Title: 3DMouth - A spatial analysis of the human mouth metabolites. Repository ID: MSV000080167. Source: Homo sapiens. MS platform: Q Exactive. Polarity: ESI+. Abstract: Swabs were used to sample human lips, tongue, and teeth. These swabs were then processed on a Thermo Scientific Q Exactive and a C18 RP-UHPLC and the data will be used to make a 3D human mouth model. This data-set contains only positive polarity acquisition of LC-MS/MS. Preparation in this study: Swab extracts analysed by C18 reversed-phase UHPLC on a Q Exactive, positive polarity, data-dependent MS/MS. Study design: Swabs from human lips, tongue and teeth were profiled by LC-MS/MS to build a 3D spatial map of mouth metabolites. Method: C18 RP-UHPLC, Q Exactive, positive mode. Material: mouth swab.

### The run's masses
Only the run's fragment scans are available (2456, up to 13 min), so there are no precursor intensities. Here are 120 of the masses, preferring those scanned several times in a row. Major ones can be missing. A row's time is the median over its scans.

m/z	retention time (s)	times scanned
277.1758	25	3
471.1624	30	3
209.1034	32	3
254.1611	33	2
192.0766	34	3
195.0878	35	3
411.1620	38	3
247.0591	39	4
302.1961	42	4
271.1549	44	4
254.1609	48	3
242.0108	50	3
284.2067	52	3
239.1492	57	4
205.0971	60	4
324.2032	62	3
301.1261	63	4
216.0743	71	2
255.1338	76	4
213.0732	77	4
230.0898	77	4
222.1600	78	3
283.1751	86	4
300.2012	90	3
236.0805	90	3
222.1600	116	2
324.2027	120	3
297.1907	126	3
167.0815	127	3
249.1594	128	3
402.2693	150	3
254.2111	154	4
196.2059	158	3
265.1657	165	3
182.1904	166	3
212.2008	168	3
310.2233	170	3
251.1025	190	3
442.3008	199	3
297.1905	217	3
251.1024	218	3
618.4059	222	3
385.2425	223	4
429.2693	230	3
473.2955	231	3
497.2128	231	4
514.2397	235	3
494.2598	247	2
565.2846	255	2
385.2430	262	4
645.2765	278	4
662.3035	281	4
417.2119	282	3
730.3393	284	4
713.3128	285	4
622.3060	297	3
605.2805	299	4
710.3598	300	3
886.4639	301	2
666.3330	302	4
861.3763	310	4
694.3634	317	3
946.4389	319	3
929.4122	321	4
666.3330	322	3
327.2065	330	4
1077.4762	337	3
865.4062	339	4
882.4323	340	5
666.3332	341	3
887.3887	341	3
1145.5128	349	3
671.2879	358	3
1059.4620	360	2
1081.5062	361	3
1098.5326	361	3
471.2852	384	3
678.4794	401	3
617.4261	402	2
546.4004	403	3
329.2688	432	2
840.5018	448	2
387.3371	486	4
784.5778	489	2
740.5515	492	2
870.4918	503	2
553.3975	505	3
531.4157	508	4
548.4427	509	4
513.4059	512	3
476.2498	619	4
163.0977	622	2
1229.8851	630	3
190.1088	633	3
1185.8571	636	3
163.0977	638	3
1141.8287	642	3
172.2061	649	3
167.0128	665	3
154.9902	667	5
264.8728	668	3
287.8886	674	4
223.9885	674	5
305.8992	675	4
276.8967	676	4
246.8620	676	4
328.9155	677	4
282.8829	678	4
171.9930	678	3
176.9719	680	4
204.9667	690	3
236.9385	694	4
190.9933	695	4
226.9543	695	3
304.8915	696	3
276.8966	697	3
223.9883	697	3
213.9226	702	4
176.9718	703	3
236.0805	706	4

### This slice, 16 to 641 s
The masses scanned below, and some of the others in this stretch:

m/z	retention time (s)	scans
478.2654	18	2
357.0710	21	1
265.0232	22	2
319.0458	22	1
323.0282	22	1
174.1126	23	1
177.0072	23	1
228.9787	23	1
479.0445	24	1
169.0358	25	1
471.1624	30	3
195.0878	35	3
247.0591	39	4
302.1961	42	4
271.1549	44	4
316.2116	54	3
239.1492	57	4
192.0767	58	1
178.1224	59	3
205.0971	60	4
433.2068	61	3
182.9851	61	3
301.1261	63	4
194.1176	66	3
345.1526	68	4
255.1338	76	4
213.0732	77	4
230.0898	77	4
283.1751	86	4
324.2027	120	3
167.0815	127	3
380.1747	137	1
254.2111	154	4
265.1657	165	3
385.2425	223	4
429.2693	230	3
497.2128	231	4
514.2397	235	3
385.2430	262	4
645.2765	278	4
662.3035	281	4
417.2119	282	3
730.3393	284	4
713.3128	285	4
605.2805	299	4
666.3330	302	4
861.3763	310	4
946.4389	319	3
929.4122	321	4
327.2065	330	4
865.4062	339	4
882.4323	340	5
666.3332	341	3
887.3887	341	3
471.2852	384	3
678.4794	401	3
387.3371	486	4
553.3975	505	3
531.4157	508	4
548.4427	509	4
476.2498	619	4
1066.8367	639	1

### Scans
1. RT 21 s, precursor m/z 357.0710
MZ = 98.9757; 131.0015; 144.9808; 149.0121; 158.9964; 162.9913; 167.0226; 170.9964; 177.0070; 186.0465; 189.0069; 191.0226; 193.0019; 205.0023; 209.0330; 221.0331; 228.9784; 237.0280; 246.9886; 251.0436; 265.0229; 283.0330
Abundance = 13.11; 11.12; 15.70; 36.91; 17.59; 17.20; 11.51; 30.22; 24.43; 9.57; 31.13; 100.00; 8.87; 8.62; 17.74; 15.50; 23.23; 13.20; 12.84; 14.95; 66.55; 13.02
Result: Likely metal adduct ion.

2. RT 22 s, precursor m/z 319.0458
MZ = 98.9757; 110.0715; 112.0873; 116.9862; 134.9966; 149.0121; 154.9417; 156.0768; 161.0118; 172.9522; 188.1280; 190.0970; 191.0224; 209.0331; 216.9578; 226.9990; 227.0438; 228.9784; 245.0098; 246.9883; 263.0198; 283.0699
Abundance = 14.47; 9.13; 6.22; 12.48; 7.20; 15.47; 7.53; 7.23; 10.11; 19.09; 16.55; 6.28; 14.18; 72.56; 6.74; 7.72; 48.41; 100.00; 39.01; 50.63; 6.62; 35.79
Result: Losses from the precursor: HCl to 283.0699. Fragments with one fitting formula: 156.0768 C6H10N3O2+. No formula scored well. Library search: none.

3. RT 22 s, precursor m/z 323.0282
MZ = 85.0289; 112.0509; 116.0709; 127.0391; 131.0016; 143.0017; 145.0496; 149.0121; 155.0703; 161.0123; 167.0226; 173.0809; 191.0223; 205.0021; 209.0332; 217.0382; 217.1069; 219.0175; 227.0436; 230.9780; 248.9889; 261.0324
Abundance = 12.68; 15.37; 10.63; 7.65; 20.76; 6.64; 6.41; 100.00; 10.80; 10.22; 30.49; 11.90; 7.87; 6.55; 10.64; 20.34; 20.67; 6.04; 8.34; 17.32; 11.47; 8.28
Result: Fragments with one fitting formula: 116.0709 C5H10NO2+, 85.0289 C4H5O2+. Candidate ion formulas, none certain: C9H12N2O9P+ 0.33. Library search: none.

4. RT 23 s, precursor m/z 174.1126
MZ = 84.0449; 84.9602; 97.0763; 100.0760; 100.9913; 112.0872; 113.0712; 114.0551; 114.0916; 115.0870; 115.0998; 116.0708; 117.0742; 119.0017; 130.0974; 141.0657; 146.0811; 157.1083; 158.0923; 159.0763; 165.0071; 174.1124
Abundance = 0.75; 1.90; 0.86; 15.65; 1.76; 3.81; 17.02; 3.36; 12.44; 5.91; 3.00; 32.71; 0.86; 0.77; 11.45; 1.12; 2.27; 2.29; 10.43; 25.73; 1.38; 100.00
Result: Composition C8H16NO3+; not identified further. A better scan would help confirm this.

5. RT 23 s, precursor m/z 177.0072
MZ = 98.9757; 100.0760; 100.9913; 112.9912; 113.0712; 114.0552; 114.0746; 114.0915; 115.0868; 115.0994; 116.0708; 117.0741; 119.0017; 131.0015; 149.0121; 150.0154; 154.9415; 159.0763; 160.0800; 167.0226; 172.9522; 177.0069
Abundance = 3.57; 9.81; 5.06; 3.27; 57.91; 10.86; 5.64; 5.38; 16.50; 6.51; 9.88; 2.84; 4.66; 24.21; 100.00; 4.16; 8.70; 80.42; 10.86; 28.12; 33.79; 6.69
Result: Likely metal adduct ion.

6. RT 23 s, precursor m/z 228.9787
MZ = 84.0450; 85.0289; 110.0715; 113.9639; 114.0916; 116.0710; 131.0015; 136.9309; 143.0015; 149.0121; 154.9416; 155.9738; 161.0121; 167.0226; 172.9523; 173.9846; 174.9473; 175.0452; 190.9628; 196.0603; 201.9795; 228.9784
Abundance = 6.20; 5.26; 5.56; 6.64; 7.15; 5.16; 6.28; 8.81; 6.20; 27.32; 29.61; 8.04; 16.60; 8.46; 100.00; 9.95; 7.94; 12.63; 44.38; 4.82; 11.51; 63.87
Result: Likely inorganic or metal-containing ion. A better scan would help confirm this.

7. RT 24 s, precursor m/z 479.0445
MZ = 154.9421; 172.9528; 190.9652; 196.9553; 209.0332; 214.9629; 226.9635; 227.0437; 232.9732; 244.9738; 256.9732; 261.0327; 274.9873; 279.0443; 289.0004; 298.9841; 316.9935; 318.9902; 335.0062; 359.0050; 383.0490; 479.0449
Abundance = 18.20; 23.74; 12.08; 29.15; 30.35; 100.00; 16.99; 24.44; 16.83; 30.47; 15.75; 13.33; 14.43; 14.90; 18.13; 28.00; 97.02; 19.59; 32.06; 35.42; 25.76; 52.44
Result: Likely inorganic or metal-containing ion.

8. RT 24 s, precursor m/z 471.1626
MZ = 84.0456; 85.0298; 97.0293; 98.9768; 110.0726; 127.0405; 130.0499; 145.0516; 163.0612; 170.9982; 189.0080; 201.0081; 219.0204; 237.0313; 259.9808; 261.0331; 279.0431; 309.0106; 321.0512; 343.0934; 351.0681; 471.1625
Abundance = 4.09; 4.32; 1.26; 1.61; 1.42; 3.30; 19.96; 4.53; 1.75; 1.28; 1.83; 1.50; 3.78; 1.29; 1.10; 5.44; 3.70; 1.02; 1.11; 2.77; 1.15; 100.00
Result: Best ion formula, uncertain: C20H32KO10+. This ion alone may not settle the call.

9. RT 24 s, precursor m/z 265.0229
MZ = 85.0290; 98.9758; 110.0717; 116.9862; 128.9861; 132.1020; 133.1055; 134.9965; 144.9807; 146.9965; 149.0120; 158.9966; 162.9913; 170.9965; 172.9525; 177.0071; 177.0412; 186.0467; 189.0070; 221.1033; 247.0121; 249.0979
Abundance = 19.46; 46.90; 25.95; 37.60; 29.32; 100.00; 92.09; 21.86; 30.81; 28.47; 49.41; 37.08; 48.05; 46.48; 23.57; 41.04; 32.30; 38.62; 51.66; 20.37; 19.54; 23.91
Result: Likely metal adduct ion.

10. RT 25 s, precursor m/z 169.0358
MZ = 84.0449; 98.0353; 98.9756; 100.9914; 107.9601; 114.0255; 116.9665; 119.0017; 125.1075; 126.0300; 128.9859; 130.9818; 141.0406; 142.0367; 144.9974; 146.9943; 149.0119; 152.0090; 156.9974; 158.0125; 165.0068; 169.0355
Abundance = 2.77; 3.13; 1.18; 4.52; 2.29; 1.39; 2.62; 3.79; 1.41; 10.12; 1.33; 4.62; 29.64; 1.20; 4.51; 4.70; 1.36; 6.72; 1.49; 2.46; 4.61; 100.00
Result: Tentatively Uric acid, O=c1[nH]c(=O)c2[nH]c(O)nc2[nH]1 or a related isomer (C5H4N4O3, [M+H]+). A better scan would help confirm this.
Peak assignments:
- 169.0355 C5H5N4O3+ (precursor)
- 141.0406 C4H5N4O2+
- 126.0300 C4H4N3O2+
- 98.0353 C3H4N3O+

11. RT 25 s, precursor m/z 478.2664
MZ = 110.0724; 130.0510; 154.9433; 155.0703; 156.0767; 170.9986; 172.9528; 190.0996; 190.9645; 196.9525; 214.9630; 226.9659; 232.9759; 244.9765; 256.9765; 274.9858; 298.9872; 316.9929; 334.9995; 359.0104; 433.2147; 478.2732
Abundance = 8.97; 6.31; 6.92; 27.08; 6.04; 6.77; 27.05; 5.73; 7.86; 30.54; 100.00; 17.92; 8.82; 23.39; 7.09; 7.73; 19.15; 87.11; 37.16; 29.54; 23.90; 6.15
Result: Fragments with one fitting formula: 156.0767 C6H10N3O2+, 130.0510 C5H8NO3+. No formula scored well. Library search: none.

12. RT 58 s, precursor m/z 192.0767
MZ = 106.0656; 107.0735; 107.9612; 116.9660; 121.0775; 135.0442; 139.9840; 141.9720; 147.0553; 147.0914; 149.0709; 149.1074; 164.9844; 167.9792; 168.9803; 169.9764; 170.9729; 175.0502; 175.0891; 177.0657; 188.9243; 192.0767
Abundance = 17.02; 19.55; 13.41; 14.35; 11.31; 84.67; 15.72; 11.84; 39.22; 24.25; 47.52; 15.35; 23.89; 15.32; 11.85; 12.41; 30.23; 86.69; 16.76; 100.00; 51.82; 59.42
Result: Ion C9H10N3O2+, likely [M+H]+ of C9H9N3O2; structure open.

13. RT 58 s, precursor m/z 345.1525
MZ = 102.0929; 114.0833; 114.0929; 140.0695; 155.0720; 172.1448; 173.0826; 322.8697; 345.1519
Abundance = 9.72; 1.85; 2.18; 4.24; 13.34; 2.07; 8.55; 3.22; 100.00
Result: Best ion formula, uncertain: C14H26NaO8+. This ion alone may not settle the call.

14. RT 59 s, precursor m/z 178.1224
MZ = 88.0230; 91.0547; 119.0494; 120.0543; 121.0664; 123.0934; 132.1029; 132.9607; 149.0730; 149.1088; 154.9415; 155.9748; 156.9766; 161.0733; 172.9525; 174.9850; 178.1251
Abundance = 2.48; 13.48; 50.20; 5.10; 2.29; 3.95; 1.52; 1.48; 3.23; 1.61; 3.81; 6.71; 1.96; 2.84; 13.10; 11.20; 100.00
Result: Losses from the precursor: C3H9N to 119.0494. Fragments with one fitting formula: 91.0547 C7H7+. Candidate ion formulas, none certain: C11H16NO+ 0.13. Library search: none.

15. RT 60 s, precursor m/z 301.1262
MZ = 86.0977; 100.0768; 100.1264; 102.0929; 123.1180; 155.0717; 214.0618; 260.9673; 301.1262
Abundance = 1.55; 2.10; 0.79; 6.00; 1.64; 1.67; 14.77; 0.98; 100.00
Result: Ion C13H18N4NaO3+, likely [M+Na]+ of C13H18N4O3; structure open. This ion alone may not settle the call.
Peak assignments:
- 301.1262 C13H18N4NaO3+ (precursor)
- 214.0618 C11H8N3O2+
- 123.1180 C9H15+
- 100.0768 C5H10NO+
- 86.0977 C5H12N+

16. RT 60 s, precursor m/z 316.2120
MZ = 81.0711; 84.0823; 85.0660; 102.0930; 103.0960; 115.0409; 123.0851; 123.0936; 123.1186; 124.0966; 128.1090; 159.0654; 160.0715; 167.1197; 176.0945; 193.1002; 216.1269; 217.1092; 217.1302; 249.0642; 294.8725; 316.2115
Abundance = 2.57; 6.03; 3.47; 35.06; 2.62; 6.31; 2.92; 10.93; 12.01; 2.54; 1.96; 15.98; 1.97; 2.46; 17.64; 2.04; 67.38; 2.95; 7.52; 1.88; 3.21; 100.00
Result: Composition C16H30NO5+; not identified further. A better scan would help confirm this. Much of the strong signal is not assigned to this ion.

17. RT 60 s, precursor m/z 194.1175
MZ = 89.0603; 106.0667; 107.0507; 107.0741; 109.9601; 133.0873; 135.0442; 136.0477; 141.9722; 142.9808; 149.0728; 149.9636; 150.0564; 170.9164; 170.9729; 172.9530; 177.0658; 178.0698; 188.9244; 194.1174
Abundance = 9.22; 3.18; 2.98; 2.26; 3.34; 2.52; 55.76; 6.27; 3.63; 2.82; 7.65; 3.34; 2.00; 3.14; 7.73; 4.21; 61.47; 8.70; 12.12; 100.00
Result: Composition C11H16NO2+; not identified further.

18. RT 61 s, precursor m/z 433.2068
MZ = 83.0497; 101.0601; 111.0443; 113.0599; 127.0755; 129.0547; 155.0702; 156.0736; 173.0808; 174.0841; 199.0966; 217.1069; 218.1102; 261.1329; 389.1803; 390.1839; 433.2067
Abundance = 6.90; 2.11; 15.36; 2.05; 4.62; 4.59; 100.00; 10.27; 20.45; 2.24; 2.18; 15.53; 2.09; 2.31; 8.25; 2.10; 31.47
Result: Tentatively 1,4,7,14,17,20-hexaoxacyclohexacosane-8,13,21,26-tetrone, O=C1CCCCC(=O)OCCOCCOC(=O)CCCCC(=O)OCCOCCO1 (C20H32O10, [M+H]+). Class: Carboxylic acids and derivatives.
Candidates for C20H32O10 [M+H]+, with the chance of each:
- 0.67 1,4,7,14,17,20-hexaoxacyclohexacosane-8,13,21,26-tetrone, O=C1CCCCC(=O)OCCOCCOC(=O)CCCCC(=O)OCCOCCO1
- 0.33 something else
Peak assignments:
- 433.2067 C20H33O10+ (precursor)
- 389.1803 C18H29O9+
- 217.1069 C10H17O5+
- 129.0547 C6H9O3+
- 127.0755 C7H11O2+
- 111.0443 C6H7O2+
- 83.0497 C5H7O+

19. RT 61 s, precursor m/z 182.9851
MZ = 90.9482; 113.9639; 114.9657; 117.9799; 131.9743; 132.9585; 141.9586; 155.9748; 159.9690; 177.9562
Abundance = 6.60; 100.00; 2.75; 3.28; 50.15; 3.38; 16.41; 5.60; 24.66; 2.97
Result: Likely inorganic or metal-containing ion.

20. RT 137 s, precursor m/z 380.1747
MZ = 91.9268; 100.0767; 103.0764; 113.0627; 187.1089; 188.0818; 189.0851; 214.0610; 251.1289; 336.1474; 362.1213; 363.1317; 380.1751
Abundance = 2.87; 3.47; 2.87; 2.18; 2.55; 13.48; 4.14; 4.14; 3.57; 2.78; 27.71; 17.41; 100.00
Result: Fragments with one fitting formula: 103.0764 C5H11O2+, 100.0767 C5H10NO+. No formula scored well. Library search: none.

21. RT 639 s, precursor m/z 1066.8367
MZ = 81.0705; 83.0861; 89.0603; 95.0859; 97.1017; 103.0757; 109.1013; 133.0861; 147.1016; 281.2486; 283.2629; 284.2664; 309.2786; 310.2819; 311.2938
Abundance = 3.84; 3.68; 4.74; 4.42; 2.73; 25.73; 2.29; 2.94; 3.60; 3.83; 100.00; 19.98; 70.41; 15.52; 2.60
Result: Ion C58H116NO15+, likely [M+NH4]+ of C58H112O15; structure open.
Candidates for C58H112O15 [M+NH4]+, with the chance of each:
- 0.18 CCCCCCCCC=CCCCCCCCC(=O)OCCOCCOCCOCCOCCOCCOCCOCCOCCOCCOCCOCCOC(=O)CCCCCCCCCCCCCCC (in silico)
- 0.82 something else
Peak assignments:
- 309.2786 C20H37O2+
- 283.2629 C18H35O2+
- 103.0757 C5H11O2+
- 95.0859 C7H11+

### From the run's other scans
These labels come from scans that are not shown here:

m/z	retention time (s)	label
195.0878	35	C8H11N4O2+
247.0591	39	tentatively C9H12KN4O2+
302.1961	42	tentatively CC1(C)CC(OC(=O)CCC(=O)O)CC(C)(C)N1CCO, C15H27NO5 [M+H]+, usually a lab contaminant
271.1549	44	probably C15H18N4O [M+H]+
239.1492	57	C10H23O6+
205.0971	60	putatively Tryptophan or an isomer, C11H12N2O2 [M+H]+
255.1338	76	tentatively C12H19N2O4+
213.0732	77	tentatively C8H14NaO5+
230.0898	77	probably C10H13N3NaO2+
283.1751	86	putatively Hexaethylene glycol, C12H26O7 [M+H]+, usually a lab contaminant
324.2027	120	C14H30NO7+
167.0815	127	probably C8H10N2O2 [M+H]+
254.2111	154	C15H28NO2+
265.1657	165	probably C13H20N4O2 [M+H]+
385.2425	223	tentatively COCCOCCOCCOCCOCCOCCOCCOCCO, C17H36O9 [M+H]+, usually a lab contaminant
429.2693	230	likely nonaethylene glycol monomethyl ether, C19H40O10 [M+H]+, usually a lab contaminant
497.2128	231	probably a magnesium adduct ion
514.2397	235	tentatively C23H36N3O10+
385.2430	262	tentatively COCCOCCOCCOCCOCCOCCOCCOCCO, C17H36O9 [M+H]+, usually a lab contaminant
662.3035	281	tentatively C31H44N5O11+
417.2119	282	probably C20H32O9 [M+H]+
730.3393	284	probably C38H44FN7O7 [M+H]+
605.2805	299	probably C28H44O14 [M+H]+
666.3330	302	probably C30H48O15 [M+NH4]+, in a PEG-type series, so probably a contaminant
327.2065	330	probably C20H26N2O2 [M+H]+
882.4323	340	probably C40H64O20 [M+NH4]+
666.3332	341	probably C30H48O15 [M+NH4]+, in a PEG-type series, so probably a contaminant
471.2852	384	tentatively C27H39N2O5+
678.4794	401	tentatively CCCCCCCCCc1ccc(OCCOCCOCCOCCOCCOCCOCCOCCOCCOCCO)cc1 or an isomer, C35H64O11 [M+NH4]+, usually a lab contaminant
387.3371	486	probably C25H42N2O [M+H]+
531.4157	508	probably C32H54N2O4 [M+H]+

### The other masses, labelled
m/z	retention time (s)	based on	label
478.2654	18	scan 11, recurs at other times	unassigned (perhaps background, or a peak's tail)
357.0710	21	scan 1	probably a metal adduct ion
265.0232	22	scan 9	probably a metal adduct ion
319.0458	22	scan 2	unassigned
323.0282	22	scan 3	unassigned
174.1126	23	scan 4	probably C8H16NO3+
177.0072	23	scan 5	probably a metal adduct ion
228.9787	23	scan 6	probably an inorganic or metal-containing ion
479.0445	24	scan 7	probably an inorganic or metal-containing ion
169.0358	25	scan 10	tentatively Uric acid or an isomer, C5H4N4O3 [M+H]+
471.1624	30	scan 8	tentatively C20H32KO10+
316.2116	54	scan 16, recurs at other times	probably C16H30NO5+ (the spectrum may be mixed) (perhaps background, or a peak's tail)
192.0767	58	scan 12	probably C9H9N3O2 [M+H]+
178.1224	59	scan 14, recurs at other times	unassigned (perhaps background, or a peak's tail)
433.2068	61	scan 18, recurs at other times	tentatively 1,4,7,14,17,20-hexaoxacyclohexacosane-8,13,21,26-tetrone, C20H32O10 [M+H]+, usually a lab contaminant (perhaps background, or a peak's tail)
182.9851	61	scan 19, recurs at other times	probably an inorganic or metal-containing ion (perhaps background, or a peak's tail)
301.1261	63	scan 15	probably C13H18N4O3 [M+Na]+
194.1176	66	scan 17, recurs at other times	probably C11H16NO2+ (perhaps background, or a peak's tail)
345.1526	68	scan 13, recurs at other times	tentatively C14H26NaO8+ (perhaps background, or a peak's tail)
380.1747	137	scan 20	unassigned
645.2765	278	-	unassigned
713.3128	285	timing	probably [M+H-NH3]+ of the molecule that gives 730.3393 (C38H44FN7O7)
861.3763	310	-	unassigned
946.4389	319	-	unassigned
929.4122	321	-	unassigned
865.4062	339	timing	probably [M+H]+ of the molecule that gives 882.4323 (C40H64O20)
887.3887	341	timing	probably [M+Na]+ of the molecule that gives 882.4323 (C40H64O20)
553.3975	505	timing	probably [M+Na]+ of the molecule that gives 531.4157 (C32H54N2O4)
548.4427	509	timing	probably [M+NH4]+ of the molecule that gives 531.4157 (C32H54N2O4)
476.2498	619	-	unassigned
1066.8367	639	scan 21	probably C58H112O15 [M+NH4]+

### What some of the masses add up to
- At 284 s, 2 masses probably come from one molecule, C38H44FN7O7: 730.3393 [M+H]+ and 713.3128 [M+H-NH3]+.
- At 340 s, 3 masses probably come from one molecule, C40H64O20: 882.4323 [M+NH4]+, 865.4062 [M+H]+ and 887.3887 [M+Na]+.
- At 508 s, 3 masses probably come from one molecule, C32H54N2O4: 531.4157 [M+H]+, 553.3975 [M+Na]+ and 548.4427 [M+NH4]+.